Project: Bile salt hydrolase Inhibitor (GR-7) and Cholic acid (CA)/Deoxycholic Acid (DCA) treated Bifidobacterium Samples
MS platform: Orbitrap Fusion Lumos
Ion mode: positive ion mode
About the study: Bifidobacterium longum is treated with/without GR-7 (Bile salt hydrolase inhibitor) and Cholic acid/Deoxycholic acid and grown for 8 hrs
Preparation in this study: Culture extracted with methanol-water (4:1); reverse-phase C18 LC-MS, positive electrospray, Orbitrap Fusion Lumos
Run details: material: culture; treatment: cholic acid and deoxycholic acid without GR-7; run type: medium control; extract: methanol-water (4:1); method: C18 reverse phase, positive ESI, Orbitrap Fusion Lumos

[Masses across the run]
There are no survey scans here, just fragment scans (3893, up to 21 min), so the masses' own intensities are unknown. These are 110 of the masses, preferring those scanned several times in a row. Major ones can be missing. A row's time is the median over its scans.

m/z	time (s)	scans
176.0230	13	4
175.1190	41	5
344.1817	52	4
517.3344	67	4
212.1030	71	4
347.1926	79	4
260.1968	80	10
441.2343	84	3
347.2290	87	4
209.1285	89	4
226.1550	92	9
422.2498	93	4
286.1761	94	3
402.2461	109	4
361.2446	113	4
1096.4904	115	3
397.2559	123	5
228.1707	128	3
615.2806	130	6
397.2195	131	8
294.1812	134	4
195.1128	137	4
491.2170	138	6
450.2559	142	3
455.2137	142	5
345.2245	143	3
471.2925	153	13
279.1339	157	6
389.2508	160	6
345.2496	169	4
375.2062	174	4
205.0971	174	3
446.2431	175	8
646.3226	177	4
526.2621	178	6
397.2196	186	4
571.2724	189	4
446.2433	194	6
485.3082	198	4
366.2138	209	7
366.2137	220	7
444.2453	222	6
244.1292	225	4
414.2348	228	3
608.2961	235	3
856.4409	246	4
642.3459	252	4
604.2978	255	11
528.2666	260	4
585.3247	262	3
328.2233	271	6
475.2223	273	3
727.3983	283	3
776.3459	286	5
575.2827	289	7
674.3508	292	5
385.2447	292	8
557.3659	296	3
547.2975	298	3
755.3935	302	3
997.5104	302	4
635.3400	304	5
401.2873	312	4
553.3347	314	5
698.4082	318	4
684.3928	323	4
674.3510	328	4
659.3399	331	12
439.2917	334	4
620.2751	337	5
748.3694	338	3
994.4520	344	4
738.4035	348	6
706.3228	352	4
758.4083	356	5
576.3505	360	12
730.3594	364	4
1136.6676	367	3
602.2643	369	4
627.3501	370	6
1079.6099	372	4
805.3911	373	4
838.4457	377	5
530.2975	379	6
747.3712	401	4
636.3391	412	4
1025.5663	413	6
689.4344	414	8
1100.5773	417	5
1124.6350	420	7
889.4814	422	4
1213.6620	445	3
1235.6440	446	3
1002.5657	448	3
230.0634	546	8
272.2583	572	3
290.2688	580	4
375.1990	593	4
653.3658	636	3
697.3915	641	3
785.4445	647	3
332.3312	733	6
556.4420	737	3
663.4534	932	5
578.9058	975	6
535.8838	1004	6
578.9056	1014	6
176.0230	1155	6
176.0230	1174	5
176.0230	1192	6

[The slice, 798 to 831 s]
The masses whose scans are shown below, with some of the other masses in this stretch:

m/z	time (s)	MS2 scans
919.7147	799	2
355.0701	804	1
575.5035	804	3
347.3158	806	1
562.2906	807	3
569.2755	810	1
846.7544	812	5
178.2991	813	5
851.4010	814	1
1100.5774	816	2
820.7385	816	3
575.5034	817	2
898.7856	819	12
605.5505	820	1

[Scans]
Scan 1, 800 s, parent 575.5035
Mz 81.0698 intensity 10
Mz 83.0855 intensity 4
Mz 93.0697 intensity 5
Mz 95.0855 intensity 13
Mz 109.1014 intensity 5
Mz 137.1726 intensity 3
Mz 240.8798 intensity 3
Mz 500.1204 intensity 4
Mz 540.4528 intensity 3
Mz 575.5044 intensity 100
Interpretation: Best ion formula, uncertain: C37H67O4+.
Peak formulas, by exact mass:
81.0698 C6H9+
83.0855 C6H11+
93.0697 C7H9+
95.0855 C7H11+
109.1014 C8H13+
575.5044 C37H67O4+ (precursor)

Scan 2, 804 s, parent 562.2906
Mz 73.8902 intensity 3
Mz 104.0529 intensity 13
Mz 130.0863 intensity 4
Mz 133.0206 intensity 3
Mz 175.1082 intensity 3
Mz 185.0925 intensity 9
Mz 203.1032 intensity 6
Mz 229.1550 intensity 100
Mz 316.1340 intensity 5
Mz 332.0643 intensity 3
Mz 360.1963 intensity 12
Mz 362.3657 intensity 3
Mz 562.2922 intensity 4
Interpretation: C24H44N5O8S+; most likely C24H43N5O8S as [M+H]+. No structure assigned. (p = 0.89).
Peak formulas, by exact mass:
104.0529 C4H10NS+
130.0863 C6H12NO2+
185.0925 C8H13N2O3+
203.1032 C8H15N2O4+
229.1550 C11H21N2O3+
562.2922 C24H44N5O8S+ (precursor)

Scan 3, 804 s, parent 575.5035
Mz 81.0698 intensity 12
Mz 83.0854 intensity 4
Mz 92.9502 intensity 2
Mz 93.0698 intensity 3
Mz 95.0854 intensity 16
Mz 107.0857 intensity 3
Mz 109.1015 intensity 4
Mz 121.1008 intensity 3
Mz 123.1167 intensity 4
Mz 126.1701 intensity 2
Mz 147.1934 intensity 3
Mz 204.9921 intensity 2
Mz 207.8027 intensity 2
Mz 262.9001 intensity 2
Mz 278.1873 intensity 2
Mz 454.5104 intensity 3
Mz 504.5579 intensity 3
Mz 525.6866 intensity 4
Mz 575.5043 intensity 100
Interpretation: Best ion formula, uncertain: C37H67O4+. (p = 0.81).
Peak formulas, by exact mass:
81.0698 C6H9+
83.0854 C6H11+
93.0698 C7H9+
95.0854 C7H11+
107.0857 C8H11+
109.1015 C8H13+
121.1008 C9H13+
123.1167 C9H15+
278.1873 C17H26O3+•
575.5043 C37H67O4+ (precursor)

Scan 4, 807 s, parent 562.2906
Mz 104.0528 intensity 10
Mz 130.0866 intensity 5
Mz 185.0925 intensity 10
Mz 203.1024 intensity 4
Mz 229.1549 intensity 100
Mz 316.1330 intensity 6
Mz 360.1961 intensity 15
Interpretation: C24H44N5O8S+; most likely C24H43N5O8S as [M+H]+. No structure assigned. (p = 0.88).
Peak formulas, by exact mass:
104.0528 C4H10NS+
130.0866 C6H12NO2+
185.0925 C8H13N2O3+
229.1549 C11H21N2O3+
316.1330 C13H22N3O4S+

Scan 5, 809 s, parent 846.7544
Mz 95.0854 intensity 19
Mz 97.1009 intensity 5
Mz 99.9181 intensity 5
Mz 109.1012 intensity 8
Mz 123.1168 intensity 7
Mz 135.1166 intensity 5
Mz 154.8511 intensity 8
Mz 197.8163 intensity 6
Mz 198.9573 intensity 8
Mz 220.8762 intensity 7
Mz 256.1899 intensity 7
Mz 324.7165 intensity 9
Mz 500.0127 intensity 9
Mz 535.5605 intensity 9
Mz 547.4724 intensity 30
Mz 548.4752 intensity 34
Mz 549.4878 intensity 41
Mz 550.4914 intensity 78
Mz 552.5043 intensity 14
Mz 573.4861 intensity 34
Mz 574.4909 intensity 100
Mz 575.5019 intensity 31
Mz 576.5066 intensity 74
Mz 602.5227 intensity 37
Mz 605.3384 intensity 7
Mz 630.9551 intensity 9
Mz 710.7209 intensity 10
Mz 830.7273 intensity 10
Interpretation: [M+NH4]+ of TG 50:3, C53H96O6 (rule-based lipid annotation). Only the total of carbons and double bonds is known.
Peak formulas, by exact mass:
95.0854 C7H11+
97.1009 C7H13+
109.1012 C8H13+
123.1168 C9H15+
135.1166 C10H15+
256.1899 C14H26NO3+
547.4724 C35H63O4+
549.4878 C35H65O4+
573.4861 C37H65O4+
575.5019 C37H67O4+

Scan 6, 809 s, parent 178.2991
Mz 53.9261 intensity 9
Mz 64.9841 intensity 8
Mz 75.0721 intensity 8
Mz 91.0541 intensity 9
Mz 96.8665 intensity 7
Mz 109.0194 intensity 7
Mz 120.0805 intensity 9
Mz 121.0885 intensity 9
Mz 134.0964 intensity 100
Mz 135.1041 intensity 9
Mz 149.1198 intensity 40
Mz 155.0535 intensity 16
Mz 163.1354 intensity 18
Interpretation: No formula scored well. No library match.

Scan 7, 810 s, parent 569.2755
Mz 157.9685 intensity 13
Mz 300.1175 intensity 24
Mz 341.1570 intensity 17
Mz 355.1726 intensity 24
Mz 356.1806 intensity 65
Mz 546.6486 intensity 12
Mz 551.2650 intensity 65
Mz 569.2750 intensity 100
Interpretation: Losses from the precursor: H2O to 551.2650. Ranked ion formulas (unconfirmed): C27H46NaO9S+ 0.80. Top candidate: [M+Na]+ of C27H46O9S. If C27H46NaO9S+: fragments: 551.2650 C27H44NaO8S+, 355.1726 C16H28NaO7+, 341.1570 C15H26NaO7+. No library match.

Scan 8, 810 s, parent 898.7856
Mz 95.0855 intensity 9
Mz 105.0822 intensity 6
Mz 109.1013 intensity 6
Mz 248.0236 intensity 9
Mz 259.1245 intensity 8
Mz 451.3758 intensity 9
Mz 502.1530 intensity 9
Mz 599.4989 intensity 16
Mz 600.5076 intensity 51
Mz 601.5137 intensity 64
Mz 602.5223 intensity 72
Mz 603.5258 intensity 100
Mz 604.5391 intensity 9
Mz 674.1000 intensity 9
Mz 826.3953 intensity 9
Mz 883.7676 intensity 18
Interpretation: The ion is C57H104NO6+.

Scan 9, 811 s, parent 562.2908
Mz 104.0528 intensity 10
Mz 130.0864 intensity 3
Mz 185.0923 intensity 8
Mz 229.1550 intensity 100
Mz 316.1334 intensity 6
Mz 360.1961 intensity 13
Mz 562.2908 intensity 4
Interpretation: C24H44N5O8S+; most likely C24H43N5O8S as [M+H]+. No structure assigned. This scan alone may not settle the call. (p = 0.85).
Peak formulas, by exact mass:
104.0528 C4H10NS+
185.0923 C8H13N2O3+
229.1550 C11H21N2O3+
562.2908 C24H44N5O8S+ (precursor)

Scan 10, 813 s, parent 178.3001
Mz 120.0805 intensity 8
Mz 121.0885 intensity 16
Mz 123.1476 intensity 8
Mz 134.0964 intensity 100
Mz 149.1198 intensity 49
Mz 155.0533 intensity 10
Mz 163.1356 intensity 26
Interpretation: No formula scored well. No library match.

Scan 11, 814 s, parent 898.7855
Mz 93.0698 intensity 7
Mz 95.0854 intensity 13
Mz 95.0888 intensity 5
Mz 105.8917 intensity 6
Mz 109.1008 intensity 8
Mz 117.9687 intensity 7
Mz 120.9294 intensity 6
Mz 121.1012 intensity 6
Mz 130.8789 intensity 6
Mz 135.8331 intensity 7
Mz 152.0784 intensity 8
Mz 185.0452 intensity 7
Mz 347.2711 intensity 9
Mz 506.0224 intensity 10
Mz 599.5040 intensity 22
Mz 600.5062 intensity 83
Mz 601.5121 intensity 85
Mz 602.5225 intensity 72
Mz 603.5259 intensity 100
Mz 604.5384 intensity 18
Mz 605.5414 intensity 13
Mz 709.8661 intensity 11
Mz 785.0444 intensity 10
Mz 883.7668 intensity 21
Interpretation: The ion is C57H104NO6+.

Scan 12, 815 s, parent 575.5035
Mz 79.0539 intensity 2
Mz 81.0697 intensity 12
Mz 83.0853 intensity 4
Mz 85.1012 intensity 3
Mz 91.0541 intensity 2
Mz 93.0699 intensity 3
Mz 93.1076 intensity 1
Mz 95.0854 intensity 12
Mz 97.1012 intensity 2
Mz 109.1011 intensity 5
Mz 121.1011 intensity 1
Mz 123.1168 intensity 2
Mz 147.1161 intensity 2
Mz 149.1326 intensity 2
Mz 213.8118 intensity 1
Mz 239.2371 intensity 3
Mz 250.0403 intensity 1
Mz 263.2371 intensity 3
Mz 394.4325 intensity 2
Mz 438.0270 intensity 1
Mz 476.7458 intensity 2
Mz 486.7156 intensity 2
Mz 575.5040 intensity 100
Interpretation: Best ion formula, uncertain: C37H67O4+. This scan alone may not settle the call. (p = 0.79).
Peak formulas, by exact mass:
79.0539 C6H7+
81.0697 C6H9+
83.0853 C6H11+
85.1012 C6H13+
91.0541 C7H7+
93.0699 C7H9+
95.0854 C7H11+
97.1012 C7H13+
109.1011 C8H13+
121.1011 C9H13+
123.1168 C9H15+
147.1161 C11H15+
149.1326 C11H17+
239.2371 C16H31O+
263.2371 C18H31O+
575.5040 C37H67O4+ (precursor)

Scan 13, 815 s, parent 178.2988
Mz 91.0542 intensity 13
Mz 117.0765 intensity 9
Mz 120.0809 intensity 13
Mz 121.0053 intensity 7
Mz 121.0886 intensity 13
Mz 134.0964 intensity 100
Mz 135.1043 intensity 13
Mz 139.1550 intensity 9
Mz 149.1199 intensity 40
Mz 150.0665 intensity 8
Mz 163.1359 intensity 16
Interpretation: No formula scored well. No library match.

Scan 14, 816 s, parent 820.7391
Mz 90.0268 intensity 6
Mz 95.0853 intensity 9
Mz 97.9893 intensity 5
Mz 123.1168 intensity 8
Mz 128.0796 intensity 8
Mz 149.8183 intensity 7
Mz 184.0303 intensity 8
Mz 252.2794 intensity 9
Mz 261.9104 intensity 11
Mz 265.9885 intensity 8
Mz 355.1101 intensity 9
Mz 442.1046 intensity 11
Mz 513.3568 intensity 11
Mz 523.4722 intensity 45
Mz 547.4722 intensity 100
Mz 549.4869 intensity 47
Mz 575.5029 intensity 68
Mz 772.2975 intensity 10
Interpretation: triacylglycerol; TG 48:2; C51H94O6; [M+NH4]+. Only the total of carbons and double bonds is known.
Peak formulas, by exact mass:
95.0853 C7H11+
123.1168 C9H15+
523.4722 C33H63O4+
547.4722 C35H63O4+
549.4869 C35H65O4+
575.5029 C37H67O4+

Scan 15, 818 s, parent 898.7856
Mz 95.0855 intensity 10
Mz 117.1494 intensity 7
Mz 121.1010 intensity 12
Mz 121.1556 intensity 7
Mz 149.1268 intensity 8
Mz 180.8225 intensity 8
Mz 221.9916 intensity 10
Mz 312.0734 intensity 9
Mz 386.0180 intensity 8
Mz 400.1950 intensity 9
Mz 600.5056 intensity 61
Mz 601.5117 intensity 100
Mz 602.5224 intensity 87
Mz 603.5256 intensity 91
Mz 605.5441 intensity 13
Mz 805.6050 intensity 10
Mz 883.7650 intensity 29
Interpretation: The ion is C57H104NO6+.

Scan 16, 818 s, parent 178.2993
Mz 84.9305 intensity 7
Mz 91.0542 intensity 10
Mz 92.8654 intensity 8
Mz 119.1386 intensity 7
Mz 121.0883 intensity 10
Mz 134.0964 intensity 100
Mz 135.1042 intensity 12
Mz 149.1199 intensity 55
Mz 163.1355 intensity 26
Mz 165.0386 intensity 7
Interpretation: No formula scored well. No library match.

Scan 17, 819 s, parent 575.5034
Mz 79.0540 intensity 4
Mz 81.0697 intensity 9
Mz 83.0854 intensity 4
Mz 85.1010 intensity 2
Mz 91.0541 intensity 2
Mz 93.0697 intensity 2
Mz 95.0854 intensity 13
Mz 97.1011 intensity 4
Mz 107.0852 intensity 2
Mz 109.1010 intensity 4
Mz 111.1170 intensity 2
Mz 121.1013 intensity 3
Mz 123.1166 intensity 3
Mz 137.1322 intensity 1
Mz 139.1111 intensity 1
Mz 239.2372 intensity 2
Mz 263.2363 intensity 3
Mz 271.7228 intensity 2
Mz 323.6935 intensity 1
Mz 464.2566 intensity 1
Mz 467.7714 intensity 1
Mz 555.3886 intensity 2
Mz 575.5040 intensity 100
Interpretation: Best ion formula, uncertain: C37H67O4+. This spectrum alone may not be enough to confirm it. (p = 0.84).
Peak formulas, by exact mass:
79.0540 C6H7+
81.0697 C6H9+
83.0854 C6H11+
85.1010 C6H13+
91.0541 C7H7+
93.0697 C7H9+
95.0854 C7H11+
97.1011 C7H13+
107.0852 C8H11+
109.1010 C8H13+
111.1170 C8H15+
121.1013 C9H13+
123.1166 C9H15+
137.1322 C10H17+
139.1111 C9H15O+
239.2372 C16H31O+
263.2363 C18H31O+
575.5040 C37H67O4+ (precursor)

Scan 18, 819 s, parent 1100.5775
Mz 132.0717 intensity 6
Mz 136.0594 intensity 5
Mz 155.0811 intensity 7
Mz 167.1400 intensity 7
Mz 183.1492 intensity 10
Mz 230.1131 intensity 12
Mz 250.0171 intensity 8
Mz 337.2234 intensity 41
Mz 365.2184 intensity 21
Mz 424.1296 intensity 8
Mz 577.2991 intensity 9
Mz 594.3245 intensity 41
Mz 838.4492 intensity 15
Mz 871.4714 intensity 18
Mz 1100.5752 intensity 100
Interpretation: The ion is C55H78N11O13+. (p = 0.98). Likely class: Carboxylic acids and derivatives.
Peak formulas, by exact mass:
155.0811 C7H11N2O2+
183.1492 C10H19N2O+
230.1131 C9H16N3O4+
337.2234 C17H29N4O3+
1100.5752 C55H78N11O13+ (precursor)

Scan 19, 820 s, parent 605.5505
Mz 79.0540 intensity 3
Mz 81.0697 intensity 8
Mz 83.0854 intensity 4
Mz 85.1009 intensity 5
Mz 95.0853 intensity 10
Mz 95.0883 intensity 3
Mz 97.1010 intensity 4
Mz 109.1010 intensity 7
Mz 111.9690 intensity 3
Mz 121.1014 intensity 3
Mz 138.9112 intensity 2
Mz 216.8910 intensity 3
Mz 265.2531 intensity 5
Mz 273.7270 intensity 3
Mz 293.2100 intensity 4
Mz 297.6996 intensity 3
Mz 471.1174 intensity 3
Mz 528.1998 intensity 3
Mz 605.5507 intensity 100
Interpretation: The ion is C39H73O4+. (p = 1.00). Likely class: Glycerolipids.
Peak formulas, by exact mass:
79.0540 C6H7+
81.0697 C6H9+
83.0854 C6H11+
85.1009 C6H13+
95.0853 C7H11+
97.1010 C7H13+
109.1010 C8H13+
121.1014 C9H13+
265.2531 C18H33O+
293.2100 C18H29O3+
605.5507 C39H73O4+ (precursor)

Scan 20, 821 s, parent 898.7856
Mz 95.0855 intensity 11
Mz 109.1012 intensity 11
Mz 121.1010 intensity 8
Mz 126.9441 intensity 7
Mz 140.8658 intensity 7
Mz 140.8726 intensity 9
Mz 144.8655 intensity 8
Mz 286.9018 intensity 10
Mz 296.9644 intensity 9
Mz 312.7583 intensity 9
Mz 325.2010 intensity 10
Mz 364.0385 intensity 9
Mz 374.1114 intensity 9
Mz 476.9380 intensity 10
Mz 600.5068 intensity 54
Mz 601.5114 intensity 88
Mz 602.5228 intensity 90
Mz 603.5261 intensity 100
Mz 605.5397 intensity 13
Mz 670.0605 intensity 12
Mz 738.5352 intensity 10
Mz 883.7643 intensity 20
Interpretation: The ion is C57H104NO6+.

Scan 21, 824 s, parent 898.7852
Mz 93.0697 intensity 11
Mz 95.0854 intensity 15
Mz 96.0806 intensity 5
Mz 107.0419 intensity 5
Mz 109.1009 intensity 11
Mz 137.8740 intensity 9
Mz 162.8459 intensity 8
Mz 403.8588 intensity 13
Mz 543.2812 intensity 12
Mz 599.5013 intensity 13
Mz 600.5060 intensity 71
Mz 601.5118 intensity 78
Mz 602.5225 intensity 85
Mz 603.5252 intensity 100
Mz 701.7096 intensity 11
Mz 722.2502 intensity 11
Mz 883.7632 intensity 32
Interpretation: The ion is C57H104NO6+.

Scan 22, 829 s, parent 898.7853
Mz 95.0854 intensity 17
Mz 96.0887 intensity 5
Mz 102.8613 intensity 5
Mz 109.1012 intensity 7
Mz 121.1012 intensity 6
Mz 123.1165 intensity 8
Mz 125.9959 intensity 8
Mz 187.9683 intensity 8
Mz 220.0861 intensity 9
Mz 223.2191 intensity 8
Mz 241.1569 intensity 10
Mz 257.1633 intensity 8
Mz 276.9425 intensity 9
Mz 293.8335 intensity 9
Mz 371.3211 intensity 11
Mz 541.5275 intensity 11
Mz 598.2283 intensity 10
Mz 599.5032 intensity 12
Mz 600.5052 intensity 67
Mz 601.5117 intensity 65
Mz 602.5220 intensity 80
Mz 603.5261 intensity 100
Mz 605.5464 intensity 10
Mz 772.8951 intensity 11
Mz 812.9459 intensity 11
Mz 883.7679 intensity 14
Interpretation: The ion is C57H104NO6+.

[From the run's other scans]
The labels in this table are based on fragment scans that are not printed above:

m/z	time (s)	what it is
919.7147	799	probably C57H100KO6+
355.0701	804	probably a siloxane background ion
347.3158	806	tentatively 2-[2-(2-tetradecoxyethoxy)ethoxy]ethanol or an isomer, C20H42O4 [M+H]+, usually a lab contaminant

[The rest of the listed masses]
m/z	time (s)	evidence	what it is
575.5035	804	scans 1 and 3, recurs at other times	tentatively C37H67O4+ (perhaps background, or a peak's tail)
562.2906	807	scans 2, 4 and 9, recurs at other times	probably C24H43N5O8S [M+H]+ (perhaps background, or a peak's tail)
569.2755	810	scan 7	unassigned
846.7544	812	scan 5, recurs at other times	TG 50:3, C53H96O6 [M+NH4]+ (perhaps background, or a peak's tail)
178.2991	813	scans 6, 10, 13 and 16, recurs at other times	unassigned (perhaps background, or a peak's tail)
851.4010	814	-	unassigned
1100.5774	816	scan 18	C55H78N11O13+
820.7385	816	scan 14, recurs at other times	TG 48:2, C51H94O6 [M+NH4]+ (perhaps background, or a peak's tail)
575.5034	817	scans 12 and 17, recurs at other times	tentatively C37H67O4+ (perhaps background, or a peak's tail)
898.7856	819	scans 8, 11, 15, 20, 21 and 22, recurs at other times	probably C57H104NO6+ (perhaps background, or a peak's tail)
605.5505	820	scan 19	C39H73O4+